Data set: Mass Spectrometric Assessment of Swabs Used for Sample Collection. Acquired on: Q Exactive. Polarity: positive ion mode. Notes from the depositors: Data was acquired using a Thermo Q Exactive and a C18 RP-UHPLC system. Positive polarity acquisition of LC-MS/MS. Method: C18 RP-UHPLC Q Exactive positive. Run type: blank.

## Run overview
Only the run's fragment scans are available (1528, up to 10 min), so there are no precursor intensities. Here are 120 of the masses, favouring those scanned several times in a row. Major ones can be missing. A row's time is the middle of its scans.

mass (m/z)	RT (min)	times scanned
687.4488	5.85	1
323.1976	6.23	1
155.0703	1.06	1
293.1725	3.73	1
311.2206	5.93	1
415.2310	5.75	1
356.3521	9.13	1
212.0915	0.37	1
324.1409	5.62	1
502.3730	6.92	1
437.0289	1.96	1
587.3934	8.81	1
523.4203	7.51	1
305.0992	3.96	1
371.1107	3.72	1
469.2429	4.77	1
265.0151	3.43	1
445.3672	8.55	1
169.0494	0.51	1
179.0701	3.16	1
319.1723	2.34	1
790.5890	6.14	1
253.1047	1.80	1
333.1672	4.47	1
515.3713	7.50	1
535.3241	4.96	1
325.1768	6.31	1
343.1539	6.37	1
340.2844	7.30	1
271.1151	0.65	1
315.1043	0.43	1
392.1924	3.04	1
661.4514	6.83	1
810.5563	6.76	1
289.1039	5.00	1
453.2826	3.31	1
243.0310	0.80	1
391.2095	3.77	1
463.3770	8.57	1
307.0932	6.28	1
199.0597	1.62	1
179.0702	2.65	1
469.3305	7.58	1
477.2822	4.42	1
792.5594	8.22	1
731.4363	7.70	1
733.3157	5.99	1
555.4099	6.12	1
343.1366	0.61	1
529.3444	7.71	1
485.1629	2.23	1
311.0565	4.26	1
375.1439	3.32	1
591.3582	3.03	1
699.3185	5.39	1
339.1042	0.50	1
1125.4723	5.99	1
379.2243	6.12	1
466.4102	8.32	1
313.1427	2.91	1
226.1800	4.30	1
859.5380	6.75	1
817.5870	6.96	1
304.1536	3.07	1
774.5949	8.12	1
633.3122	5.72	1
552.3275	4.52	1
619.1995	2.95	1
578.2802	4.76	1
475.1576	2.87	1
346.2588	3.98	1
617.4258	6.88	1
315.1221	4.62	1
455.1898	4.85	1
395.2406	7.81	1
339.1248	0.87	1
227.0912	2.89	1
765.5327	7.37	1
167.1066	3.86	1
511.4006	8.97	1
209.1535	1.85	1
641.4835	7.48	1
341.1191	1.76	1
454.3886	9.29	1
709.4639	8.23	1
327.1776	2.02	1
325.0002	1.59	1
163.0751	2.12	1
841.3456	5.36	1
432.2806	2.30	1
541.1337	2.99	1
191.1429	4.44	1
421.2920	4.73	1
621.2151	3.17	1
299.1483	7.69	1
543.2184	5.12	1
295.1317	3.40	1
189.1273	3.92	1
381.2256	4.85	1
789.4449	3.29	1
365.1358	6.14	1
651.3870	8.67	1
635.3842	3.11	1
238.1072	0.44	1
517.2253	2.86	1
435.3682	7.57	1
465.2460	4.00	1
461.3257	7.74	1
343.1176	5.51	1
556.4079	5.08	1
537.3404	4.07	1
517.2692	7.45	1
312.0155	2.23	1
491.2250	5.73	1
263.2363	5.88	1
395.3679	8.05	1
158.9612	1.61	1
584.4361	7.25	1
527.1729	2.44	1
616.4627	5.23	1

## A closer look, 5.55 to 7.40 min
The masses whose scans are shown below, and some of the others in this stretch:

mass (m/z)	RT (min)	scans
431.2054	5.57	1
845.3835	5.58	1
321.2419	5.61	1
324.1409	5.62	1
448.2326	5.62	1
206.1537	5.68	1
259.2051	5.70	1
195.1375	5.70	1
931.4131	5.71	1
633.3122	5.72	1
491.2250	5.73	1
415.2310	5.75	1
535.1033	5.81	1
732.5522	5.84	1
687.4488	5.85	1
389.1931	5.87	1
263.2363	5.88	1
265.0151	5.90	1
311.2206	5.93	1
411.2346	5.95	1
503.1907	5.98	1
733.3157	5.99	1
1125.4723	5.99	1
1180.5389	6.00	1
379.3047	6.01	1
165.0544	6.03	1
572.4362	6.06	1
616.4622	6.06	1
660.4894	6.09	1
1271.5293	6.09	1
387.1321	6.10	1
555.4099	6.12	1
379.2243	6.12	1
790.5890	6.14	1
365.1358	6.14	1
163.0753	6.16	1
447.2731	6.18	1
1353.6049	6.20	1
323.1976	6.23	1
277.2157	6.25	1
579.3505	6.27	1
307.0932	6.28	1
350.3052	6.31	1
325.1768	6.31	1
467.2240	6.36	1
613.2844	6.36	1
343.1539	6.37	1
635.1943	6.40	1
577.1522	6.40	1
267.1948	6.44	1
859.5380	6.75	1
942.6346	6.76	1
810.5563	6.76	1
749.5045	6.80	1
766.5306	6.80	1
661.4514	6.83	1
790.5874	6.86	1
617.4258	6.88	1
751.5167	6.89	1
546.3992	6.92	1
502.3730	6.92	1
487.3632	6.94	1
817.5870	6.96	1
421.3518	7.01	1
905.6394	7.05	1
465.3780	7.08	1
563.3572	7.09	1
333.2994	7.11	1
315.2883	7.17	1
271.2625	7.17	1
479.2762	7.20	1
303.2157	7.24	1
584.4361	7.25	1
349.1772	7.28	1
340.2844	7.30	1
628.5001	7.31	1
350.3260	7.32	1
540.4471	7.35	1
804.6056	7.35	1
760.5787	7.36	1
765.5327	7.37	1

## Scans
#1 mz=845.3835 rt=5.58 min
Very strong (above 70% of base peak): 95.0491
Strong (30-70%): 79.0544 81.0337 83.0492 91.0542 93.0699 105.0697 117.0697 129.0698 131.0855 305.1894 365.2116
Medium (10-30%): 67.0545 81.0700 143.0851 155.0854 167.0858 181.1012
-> Fragments with one fitting formula: 155.0854 C12H11+, 143.0851 C11H11+, 131.0855 C10H11+, 129.0698 C10H9+, 117.0697 C9H9+, 105.0697 C8H9+, 93.0699 C7H9+, 91.0542 C7H7+, 83.0492 C5H7O+, 81.0700 C6H9+, 81.0337 C5H5O+, 79.0544 C6H7+, 67.0545 C5H7+.

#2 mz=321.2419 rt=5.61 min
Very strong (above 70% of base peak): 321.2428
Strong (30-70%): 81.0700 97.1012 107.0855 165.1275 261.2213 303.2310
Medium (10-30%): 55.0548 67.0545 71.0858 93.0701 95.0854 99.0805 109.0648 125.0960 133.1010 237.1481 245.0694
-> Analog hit: 8-hydroxy-8-(3-octyloxiran-2-yl)octanoic acid | CCCCCCCCC1OC1C(O)CCCCCCC(=O)O | [M+H-2H2O]+ | delta +42.0106 | +C2H2O. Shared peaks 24, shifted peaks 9. Ion formula C20H33O3+. The scaffold is a hypothesis.
Fragment ions: 55.0548 = C4H7+; 67.0545 = C5H7+; 71.0858 = C5H11+; 81.0700 = C6H9+; 93.0701 = C7H9+; 95.0854 = C7H11+; 97.1012 = C7H13+; 99.0805 = C6H11O+; 107.0855 = C8H11+; 109.0648 = C7H9O+; 125.0960 = C8H13O+; 133.1010 = C10H13+; 165.1275 = C11H17O+; 237.1481 = C14H21O3+ (C6H12 lost); 261.2213 = C18H29O+ (C2H4O2 lost); 303.2310 = C20H31O2+ (H2O lost); 321.2428 = precursor

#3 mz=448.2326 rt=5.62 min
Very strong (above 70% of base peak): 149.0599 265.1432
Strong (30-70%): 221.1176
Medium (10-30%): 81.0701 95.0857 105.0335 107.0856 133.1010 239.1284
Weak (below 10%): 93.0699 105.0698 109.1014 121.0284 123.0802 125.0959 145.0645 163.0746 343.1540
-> Likely formula C24H30O7 ([M+NH4]+, ion C24H34NO7+). (p = 0.90).
Fragment ions: 81.0701 = C6H9+; 93.0699 = C7H9+; 95.0857 = C7H11+; 105.0335 = C7H5O+; 105.0698 = C8H9+; 107.0856 = C8H11+; 109.1014 = C8H13+; 121.0284 = C7H5O2+; 123.0802 = C8H11O+; 125.0959 = C8H13O+; 133.1010 = C10H13+; 145.0645 = C10H9O+; 149.0599 = C9H9O2+; 163.0746 = C10H11O2+; 221.1176 = C13H17O3+; 239.1284 = C13H19O4+; 265.1432 = C15H21O4+; 343.1540 = C20H23O5+

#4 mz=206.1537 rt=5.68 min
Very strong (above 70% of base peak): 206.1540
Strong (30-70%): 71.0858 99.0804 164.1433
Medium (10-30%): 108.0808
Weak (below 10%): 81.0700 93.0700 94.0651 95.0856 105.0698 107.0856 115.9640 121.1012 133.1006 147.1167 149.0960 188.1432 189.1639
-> Ion formula C13H20NO+; adduct and structure open. (p = 0.93).
Fragment ions: 71.0858 = C5H11+; 81.0700 = C6H9+; 93.0700 = C7H9+; 94.0651 = C6H8N+; 95.0856 = C7H11+; 99.0804 = C6H11O+; 105.0698 = C8H9+; 107.0856 = C8H11+ (C5H9NO lost); 108.0808 = C7H10N+ (C6H10O lost); 121.1012 = C9H13+ (C4H7NO lost); 133.1006 = C10H13+ (C3H7NO lost); 147.1167 = C11H15+ (C2H5NO lost); 149.0960 = C10H13O+ (C3H7N lost); 164.1433 = C11H18N+ (C2H2O lost); 188.1432 = C13H18N+ (H2O lost); 206.1540 = precursor

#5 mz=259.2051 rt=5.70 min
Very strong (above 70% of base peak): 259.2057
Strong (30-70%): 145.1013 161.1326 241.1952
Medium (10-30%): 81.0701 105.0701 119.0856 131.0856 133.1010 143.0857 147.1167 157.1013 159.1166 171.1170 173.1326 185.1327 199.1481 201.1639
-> Ion formula C18H27O+; adduct and structure open. (p = 1.00). Class: Fatty Acyls.
Fragment ions: 81.0701 = C6H9+; 105.0701 = C8H9+; 119.0856 = C9H11+; 131.0856 = C10H11+; 133.1010 = C10H13+; 143.0857 = C11H11+; 145.1013 = C11H13+; 147.1167 = C11H15+; 157.1013 = C12H13+; 159.1166 = C12H15+; 161.1326 = C12H17+ (C6H10O lost); 171.1170 = C13H15+ (C5H12O lost); 173.1326 = C13H17+ (C5H10O lost); 185.1327 = C14H17+ (C4H10O lost); 199.1481 = C15H19+ (C3H8O lost); 201.1639 = C15H21+ (C3H6O lost); 241.1952 = C18H25+ (H2O lost); 259.2057 = precursor

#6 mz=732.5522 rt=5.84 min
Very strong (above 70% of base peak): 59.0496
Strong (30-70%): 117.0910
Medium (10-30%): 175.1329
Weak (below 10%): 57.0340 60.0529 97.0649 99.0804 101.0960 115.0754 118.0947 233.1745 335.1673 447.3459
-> Ranked ion formulas (unconfirmed): C40H79NO8P+ 0.75. If right, neutral C40H78NO8P, [M+H]+. If C40H79NO8P+: peaks explained: 175.1329 C9H19O3+, 117.0910 C6H13O2+, 115.0754 C6H11O2+, 59.0496 C3H7O+, 57.0340 C3H5O+.

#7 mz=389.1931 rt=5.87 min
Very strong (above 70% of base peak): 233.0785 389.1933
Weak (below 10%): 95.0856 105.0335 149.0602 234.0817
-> Ion formula C20H30NaO6+; adduct and structure open. (p = 0.95).
Fragment ions: 233.0785 = C11H14NaO4+; 389.1933 = precursor

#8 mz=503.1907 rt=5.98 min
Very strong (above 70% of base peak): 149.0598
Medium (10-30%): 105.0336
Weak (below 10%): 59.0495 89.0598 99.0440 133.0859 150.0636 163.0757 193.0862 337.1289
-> Ion formula C26H31O10+; adduct and structure open. (p = 0.99). Class: Benzene and substituted derivatives.
Fragment ions: 89.0598 = C4H9O2+; 99.0440 = C5H7O2+; 105.0336 = C7H5O+; 133.0859 = C6H13O3+; 149.0598 = C9H9O2+; 163.0757 = C10H11O2+; 193.0862 = C11H13O3+

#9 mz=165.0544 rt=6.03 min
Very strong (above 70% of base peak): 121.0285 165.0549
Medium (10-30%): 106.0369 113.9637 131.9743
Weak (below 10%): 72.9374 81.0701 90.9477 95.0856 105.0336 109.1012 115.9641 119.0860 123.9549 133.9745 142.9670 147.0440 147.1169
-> Ion formula C9H9O3+; adduct and structure open. (p = 0.97).
Fragment ions: 81.0701 = C6H9+ (C3O3 lost); 105.0336 = C7H5O+ (C2H4O2 lost); 121.0285 = C7H5O2+ (C2H4O lost); 147.0440 = C9H7O2+ (H2O lost); 165.0549 = precursor

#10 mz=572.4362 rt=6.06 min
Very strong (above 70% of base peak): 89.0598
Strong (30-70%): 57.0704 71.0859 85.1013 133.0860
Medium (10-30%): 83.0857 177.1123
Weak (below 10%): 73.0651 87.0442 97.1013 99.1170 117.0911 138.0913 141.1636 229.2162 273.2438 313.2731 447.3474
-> Tentatively CCCCCCCCCCOCCOCCOCCOCCOCCOCCOCCOCCOCCO or a related isomer (C28H58O10, [M+NH4]+). (p = 0.54).
Fragment ions: 57.0704 = C4H9+; 71.0859 = C5H11+; 73.0651 = C4H9O+; 83.0857 = C6H11+; 85.1013 = C6H13+; 87.0442 = C4H7O2+; 89.0598 = C4H9O2+; 99.1170 = C7H15+; 117.0911 = C6H13O2+; 133.0860 = C6H13O3+; 141.1636 = C10H21+; 177.1123 = C8H17O4+

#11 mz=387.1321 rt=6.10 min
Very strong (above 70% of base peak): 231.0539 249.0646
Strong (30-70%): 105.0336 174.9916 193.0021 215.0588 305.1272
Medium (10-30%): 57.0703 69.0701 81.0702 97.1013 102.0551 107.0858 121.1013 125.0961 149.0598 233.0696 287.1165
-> Fragments with one fitting formula: 125.0961 C8H13O+, 121.1013 C9H13+, 107.0858 C8H11+, 102.0551 C4H8NO2+, 97.1013 C7H13+, 81.0702 C6H9+, 69.0701 C5H9+, 57.0703 C4H9+. Ranked ion formulas (unconfirmed): C15H23N4O6S+ 0.09.

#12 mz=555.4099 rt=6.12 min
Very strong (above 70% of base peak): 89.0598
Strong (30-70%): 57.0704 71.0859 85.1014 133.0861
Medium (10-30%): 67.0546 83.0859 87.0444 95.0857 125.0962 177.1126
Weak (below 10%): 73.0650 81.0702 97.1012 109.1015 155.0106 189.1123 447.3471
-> Appears at about the same time as scan 10, and together they fit one molecule, C28H58O10, as [M+NH4]+ there and [M+H]+ here. That would make the ion C28H59O10+.
Fragment ions: 57.0704 = C4H9+; 67.0546 = C5H7+; 71.0859 = C5H11+; 73.0650 = C4H9O+; 81.0702 = C6H9+; 83.0859 = C6H11+; 85.1014 = C6H13+; 87.0444 = C4H7O2+; 89.0598 = C4H9O2+; 95.0857 = C7H11+; 97.1012 = C7H13+; 109.1015 = C8H13+; 125.0962 = C8H13O+; 133.0861 = C6H13O3+; 177.1126 = C8H17O4+; 189.1123 = C9H17O4+
Structure candidates for C28H58O10 [M+H]+, most likely first: 52% CCCCCCCCCCOCCOCCOCCOCCOCCOCCOCCOCCOCCO; 6% CC(C)CCCCCCCOCCOCCOCCOCCOCCOCCOCCOCCOCCO; 42% other

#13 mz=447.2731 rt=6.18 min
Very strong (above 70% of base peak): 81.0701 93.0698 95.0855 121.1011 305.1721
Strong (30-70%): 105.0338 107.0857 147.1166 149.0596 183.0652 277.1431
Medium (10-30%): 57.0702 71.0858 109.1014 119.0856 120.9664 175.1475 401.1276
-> Ion formula probably C26H39O6+. (p = 0.63).
Fragment ions: 57.0702 = C4H9+; 71.0858 = C5H11+; 81.0701 = C6H9+; 93.0698 = C7H9+; 95.0855 = C7H11+; 105.0338 = C7H5O+; 107.0857 = C8H11+; 109.1014 = C8H13+; 119.0856 = C9H11+; 121.1011 = C9H13+; 147.1166 = C11H15+; 149.0596 = C9H9O2+; 175.1475 = C13H19+; 183.0652 = C9H11O4+; 277.1431 = C16H21O4+

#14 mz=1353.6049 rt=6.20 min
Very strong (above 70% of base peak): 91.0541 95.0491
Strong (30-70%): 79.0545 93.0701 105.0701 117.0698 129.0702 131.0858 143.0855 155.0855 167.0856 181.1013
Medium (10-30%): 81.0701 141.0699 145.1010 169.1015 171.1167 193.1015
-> Fragments with one fitting formula: 171.1167 C13H15+, 169.1015 C13H13+, 155.0855 C12H11+, 145.1010 C11H13+, 143.0855 C11H11+, 141.0699 C11H9+, 131.0858 C10H11+, 129.0702 C10H9+, 117.0698 C9H9+, 105.0701 C8H9+, 93.0701 C7H9+, 91.0541 C7H7+, 81.0701 C6H9+, 79.0545 C6H7+.

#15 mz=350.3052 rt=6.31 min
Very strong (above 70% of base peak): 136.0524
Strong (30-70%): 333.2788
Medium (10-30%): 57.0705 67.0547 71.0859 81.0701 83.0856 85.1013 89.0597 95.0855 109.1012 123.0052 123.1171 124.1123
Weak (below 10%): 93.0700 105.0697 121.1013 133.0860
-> Mass differences fit NH3 to 333.2788. Fragments with one fitting formula: 133.0860 C6H13O3+, 124.1123 C8H14N+, 123.1171 C9H15+, 121.1013 C9H13+, 109.1012 C8H13+, 105.0697 C8H9+, 95.0855 C7H11+, 93.0700 C7H9+, 89.0597 C4H9O2+, 85.1013 C6H13+, 83.0856 C6H11+, 81.0701 C6H9+, 71.0859 C5H11+, 67.0547 C5H7+, 57.0705 C4H9+.

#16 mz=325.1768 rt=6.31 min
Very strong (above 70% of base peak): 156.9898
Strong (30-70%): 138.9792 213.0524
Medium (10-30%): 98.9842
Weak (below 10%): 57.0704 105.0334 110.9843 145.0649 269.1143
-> Likely formula C14H29O6P ([M+H]+, ion C14H30O6P+). (p = 0.90).
Fragment ions: 98.9842 = H4O4P+; 138.9792 = C2H4O5P+; 156.9898 = C2H6O6P+; 213.0524 = C6H14O6P+

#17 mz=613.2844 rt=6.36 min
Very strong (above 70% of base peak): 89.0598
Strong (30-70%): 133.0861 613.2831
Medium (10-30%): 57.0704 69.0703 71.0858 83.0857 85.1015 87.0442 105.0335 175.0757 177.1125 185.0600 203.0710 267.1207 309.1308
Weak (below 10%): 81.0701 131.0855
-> Fragments with one fitting formula: 133.0861 C6H13O3+, 131.0855 C10H11+, 89.0598 C4H9O2+, 87.0442 C4H7O2+, 85.1015 C6H13+, 83.0857 C6H11+, 81.0701 C6H9+, 71.0858 C5H11+, 69.0703 C5H9+, 57.0704 C4H9+.

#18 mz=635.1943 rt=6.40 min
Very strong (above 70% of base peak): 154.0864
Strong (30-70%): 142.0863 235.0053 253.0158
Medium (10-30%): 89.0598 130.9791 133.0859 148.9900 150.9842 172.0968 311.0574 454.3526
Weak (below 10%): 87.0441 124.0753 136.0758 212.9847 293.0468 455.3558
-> Fragments with one fitting formula: 154.0864 C8H12NO2+, 142.0863 C7H12NO2+, 136.0758 C8H10NO+, 89.0598 C4H9O2+, 87.0441 C4H7O2+.

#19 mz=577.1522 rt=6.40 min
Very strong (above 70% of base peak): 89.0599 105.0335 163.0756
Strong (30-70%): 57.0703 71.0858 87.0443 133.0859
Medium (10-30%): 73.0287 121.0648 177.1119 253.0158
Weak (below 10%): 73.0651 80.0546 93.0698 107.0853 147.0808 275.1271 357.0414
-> Fragments with one fitting formula: 121.0648 C8H9O+, 107.0853 C8H11+, 93.0698 C7H9+, 89.0599 C4H9O2+, 87.0443 C4H7O2+, 73.0651 C4H9O+, 73.0287 C3H5O2+, 71.0858 C5H11+, 57.0703 C4H9+. Ranked ion formulas (unconfirmed): C25H30NaO14+ 0.28; C22H29N2O16+ 0.23; C31H29O9S+ 0.10.

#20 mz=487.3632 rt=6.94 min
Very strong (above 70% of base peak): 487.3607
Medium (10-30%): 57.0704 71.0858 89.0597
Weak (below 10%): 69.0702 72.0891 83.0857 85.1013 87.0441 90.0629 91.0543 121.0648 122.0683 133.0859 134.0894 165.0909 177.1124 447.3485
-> Ranked ion formulas (unconfirmed): C27H51O7+ 0.52. If right, neutral C27H50O7, [M+H]+. If C27H51O7+: fragment formulas: 165.0909 C10H13O2+, 121.0648 C8H9O+, 91.0543 C7H7+, 87.0441 C4H7O2+, 85.1013 C6H13+, 83.0857 C6H11+, 71.0858 C5H11+, 69.0702 C5H9+, 57.0704 C4H9+.

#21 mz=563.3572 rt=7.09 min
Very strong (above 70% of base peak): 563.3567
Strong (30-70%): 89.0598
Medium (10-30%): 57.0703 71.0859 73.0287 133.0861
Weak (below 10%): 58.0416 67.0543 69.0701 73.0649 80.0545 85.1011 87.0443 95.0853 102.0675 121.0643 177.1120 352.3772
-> Ranked ion formulas (unconfirmed): C32H51O8+ 0.77. If C32H51O8+: fragment formulas: 87.0443 C4H7O2+, 85.1011 C6H13+, 73.0287 C3H5O2+, 71.0859 C5H11+, 57.0703 C4H9+.

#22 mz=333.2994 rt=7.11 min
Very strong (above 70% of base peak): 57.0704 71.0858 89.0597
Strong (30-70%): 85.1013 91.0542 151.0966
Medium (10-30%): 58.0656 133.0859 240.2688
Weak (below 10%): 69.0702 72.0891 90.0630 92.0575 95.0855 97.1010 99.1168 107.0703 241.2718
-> Tentatively 2-[2-(2-tridecoxyethoxy)ethoxy]ethanol, CCCCCCCCCCCCCOCCOCCOCCO or a related isomer (C19H40O4, [M+H]+). (p = 0.57).
Fragment ions: 57.0704 = C4H9+; 69.0702 = C5H9+; 71.0858 = C5H11+; 85.1013 = C6H13+; 91.0542 = C7H7+; 99.1168 = C7H15+; 107.0703 = C4H11O3+; 151.0966 = C6H15O4+

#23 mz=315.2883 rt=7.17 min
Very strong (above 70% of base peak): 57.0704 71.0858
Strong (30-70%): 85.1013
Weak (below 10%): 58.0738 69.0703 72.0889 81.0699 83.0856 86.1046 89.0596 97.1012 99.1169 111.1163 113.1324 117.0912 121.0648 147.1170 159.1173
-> Elutes with scan 22, and together they fit one molecule, C19H40O4, as [M+H]+ there and [M+H-H2O]+ here. So this ion is probably C19H39O3+.
Fragment ions: 57.0704 = C4H9+; 69.0703 = C5H9+; 71.0858 = C5H11+; 85.1013 = C6H13+; 99.1169 = C7H15+

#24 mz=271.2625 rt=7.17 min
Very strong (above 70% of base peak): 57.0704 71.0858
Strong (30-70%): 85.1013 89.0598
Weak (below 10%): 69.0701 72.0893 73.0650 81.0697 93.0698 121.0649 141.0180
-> Likely formula C17H34O2 ([M+H]+, ion C17H35O2+). (p = 0.89).
Fragment ions: 57.0704 = C4H9+; 71.0858 = C5H11+; 73.0650 = C4H9O+; 85.1013 = C6H13+

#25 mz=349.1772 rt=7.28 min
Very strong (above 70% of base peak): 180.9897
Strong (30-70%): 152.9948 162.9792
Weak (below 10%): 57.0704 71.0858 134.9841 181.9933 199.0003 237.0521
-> Ion formula C16H30O6P+; adduct and structure open. Another ion of the same compound would help confirm this. (p = 0.92).
Fragment ions: 57.0704 = C4H9+; 134.9841 = C3H4O4P+; 152.9948 = C3H6O5P+; 162.9792 = C4H4O5P+; 180.9897 = C4H6O6P+

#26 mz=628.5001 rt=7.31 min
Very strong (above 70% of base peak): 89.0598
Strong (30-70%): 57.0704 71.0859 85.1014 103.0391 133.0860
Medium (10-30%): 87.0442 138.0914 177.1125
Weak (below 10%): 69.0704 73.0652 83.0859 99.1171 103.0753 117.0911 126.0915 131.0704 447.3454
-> Ion formula C32H70NO10+; adduct and structure open. (p = 0.99).
Fragment ions: 57.0704 = C4H9+; 69.0704 = C5H9+; 71.0859 = C5H11+; 73.0652 = C4H9O+; 83.0859 = C6H11+; 85.1014 = C6H13+; 87.0442 = C4H7O2+; 89.0598 = C4H9O2+; 99.1171 = C7H15+; 103.0391 = C4H7O3+; 103.0753 = C5H11O2+; 117.0911 = C6H13O2+; 131.0704 = C6H11O3+; 133.0860 = C6H13O3+; 177.1125 = C8H17O4+

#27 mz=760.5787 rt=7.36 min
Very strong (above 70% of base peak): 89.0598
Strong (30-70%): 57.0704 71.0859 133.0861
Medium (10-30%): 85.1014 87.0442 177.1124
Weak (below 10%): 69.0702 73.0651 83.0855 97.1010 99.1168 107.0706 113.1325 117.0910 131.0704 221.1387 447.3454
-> Tentatively CCCCCCCCCCCCCCOCCOCCOCCOCCOCCOCCOCCOCCOCCOCCOCCOCCO or a related isomer (C38H78O13, [M+NH4]+). (p = 0.53).
Fragment ions: 57.0704 = C4H9+; 71.0859 = C5H11+; 73.0651 = C4H9O+; 85.1014 = C6H13+; 87.0442 = C4H7O2+; 89.0598 = C4H9O2+; 107.0706 = C4H11O3+; 117.0910 = C6H13O2+; 131.0704 = C6H11O3+; 133.0861 = C6H13O3+; 177.1124 = C8H17O4+

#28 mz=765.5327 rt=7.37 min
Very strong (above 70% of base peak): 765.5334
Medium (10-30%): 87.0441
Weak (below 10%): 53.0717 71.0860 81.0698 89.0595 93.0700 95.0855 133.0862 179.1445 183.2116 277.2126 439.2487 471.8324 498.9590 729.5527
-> Comes out with scan 27, and together they fit one molecule, C38H78O13, as [M+NH4]+ there and [M+Na]+ here. That would make the ion C38H78NaO13+.
Fragment ions: 71.0860 = C5H11+; 81.0698 = C6H9+; 87.0441 = C4H7O2+; 89.0595 = C4H9O2+; 93.0700 = C7H9+; 95.0855 = C7H11+; 133.0862 = C6H13O3+; 183.2116 = C13H27+; 765.5334 = precursor

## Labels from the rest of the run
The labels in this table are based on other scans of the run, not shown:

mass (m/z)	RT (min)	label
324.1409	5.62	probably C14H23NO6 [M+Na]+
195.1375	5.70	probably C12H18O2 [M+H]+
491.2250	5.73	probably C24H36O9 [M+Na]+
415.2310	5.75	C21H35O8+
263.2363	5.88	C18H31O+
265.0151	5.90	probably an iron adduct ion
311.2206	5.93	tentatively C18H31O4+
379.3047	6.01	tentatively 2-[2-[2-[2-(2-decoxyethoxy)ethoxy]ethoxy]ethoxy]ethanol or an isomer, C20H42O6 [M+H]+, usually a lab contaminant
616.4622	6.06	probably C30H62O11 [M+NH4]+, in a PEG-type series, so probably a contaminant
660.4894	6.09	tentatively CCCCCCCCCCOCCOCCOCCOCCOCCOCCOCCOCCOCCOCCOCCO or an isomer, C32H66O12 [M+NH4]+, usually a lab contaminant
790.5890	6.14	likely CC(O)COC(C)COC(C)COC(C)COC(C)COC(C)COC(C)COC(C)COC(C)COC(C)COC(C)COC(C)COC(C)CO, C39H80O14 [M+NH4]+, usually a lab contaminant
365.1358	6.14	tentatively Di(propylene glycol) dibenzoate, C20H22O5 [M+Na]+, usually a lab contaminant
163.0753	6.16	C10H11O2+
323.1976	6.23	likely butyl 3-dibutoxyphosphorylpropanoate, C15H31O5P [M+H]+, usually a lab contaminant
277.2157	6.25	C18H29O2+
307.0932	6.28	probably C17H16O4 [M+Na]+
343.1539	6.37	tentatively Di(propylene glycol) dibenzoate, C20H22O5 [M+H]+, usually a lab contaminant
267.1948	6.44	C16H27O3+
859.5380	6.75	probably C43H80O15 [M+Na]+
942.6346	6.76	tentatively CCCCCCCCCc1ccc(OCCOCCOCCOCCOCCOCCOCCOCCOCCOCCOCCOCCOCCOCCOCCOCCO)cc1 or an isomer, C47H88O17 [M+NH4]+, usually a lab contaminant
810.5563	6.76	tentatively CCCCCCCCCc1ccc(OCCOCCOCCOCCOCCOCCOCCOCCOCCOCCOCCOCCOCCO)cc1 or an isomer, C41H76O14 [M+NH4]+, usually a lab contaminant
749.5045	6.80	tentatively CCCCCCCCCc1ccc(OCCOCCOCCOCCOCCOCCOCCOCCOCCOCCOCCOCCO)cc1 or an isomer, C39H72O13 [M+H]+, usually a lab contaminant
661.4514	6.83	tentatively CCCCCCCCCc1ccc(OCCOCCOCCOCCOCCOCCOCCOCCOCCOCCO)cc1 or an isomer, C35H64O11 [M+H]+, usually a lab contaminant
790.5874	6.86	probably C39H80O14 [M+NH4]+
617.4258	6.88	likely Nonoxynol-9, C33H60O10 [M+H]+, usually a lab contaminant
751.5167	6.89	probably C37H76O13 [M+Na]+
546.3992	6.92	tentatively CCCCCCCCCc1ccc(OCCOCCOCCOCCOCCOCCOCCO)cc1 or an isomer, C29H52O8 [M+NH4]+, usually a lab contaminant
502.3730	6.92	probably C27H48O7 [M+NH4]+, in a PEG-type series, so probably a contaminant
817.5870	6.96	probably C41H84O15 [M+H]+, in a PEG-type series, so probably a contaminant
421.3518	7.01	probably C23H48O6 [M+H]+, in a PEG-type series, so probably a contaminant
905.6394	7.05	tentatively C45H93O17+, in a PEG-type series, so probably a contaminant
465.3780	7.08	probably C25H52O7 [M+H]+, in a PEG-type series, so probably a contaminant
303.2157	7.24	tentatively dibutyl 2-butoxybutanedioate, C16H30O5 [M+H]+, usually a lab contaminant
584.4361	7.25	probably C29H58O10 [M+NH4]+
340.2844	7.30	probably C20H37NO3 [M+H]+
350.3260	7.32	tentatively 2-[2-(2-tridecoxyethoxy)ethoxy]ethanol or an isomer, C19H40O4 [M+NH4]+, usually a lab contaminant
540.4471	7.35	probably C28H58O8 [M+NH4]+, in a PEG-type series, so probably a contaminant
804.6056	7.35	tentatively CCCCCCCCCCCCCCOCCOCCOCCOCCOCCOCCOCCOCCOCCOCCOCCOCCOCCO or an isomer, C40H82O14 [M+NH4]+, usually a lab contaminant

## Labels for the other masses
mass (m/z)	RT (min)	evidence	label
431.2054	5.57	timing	probably [M+H]+ of the molecule that gives 448.2326 (C24H30O7)
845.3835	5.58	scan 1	unknown
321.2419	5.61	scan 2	C20H33O3+
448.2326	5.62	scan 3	probably C24H30O7 [M+NH4]+
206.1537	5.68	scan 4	C13H20NO+
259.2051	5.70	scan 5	C18H27O+
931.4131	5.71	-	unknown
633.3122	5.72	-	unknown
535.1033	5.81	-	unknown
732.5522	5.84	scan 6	unknown
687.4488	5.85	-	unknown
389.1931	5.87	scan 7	C20H30NaO6+
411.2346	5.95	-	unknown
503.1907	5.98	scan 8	C26H31O10+
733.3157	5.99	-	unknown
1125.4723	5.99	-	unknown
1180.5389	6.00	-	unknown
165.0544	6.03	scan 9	C9H9O3+
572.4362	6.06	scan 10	tentatively CCCCCCCCCCOCCOCCOCCOCCOCCOCCOCCOCCOCCO or an isomer, C28H58O10 [M+NH4]+, usually a lab contaminant
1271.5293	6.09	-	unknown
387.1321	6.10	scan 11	unknown
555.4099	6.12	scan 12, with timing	probably [M+H]+ of the molecule that gives 572.4362 (tentatively CCCCCCCCCCOCCOCCOCCOCCOCCOCCOCCOCCOCCO or an isomer), usually a lab contaminant
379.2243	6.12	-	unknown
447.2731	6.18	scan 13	tentatively C26H39O6+
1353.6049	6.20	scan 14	unknown
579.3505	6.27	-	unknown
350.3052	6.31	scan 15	unknown
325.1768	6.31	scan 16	probably C14H29O6P [M+H]+
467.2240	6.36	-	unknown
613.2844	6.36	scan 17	unknown
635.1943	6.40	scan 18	unknown
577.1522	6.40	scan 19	unknown
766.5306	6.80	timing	probably [M+NH4]+ of the molecule that gives 749.5045 (C39H72O13), usually a lab contaminant
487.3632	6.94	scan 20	unknown
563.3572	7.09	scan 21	unknown
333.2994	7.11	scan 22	tentatively 2-[2-(2-tridecoxyethoxy)ethoxy]ethanol or an isomer, C19H40O4 [M+H]+, usually a lab contaminant
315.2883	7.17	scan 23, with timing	probably [M+H-H2O]+ of the molecule that gives 333.2994 (tentatively 2-[2-(2-tridecoxyethoxy)ethoxy]ethanol or an isomer), usually a lab contaminant
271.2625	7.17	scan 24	probably C17H34O2 [M+H]+
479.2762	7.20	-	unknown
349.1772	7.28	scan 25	probably C16H30O6P+
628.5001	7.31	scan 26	C32H70NO10+, in a PEG-type series, so probably a contaminant
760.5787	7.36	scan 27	tentatively CCCCCCCCCCCCCCOCCOCCOCCOCCOCCOCCOCCOCCOCCOCCOCCOCCO or an isomer, C38H78O13 [M+NH4]+, usually a lab contaminant
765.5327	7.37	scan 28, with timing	probably [M+Na]+ of the molecule that gives 760.5787 (C38H78O13), usually a lab contaminant

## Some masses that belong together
- At 5.62 min, 2 masses probably come from one molecule, C24H30O7: 448.2326 [M+NH4]+ and 431.2054 [M+H]+.
- At 6.06 min, 2 masses probably come from one molecule, tentatively CCCCCCCCCCOCCOCCOCCOCCOCCOCCOCCOCCOCCO or an isomer (C28H58O10), usually a lab contaminant: 572.4362 [M+NH4]+ and 555.4099 [M+H]+.
- At 6.80 min, 2 masses probably come from one molecule, tentatively CCCCCCCCCc1ccc(OCCOCCOCCOCCOCCOCCOCCOCCOCCOCCOCCOCCO)cc1 or an isomer (C39H72O13), usually a lab contaminant: 749.5045 [M+H]+ and 766.5306 [M+NH4]+.
- At 7.11 min, 2 masses probably come from one molecule, tentatively 2-[2-(2-tridecoxyethoxy)ethoxy]ethanol or an isomer (C19H40O4), usually a lab contaminant: 333.2994 [M+H]+ and 315.2883 [M+H-H2O]+.
- At 7.36 min, 2 masses probably come from one molecule, tentatively CCCCCCCCCCCCCCOCCOCCOCCOCCOCCOCCOCCOCCOCCOCCOCCOCCO or an isomer (C38H78O13), usually a lab contaminant: 760.5787 [M+NH4]+ and 765.5327 [M+Na]+.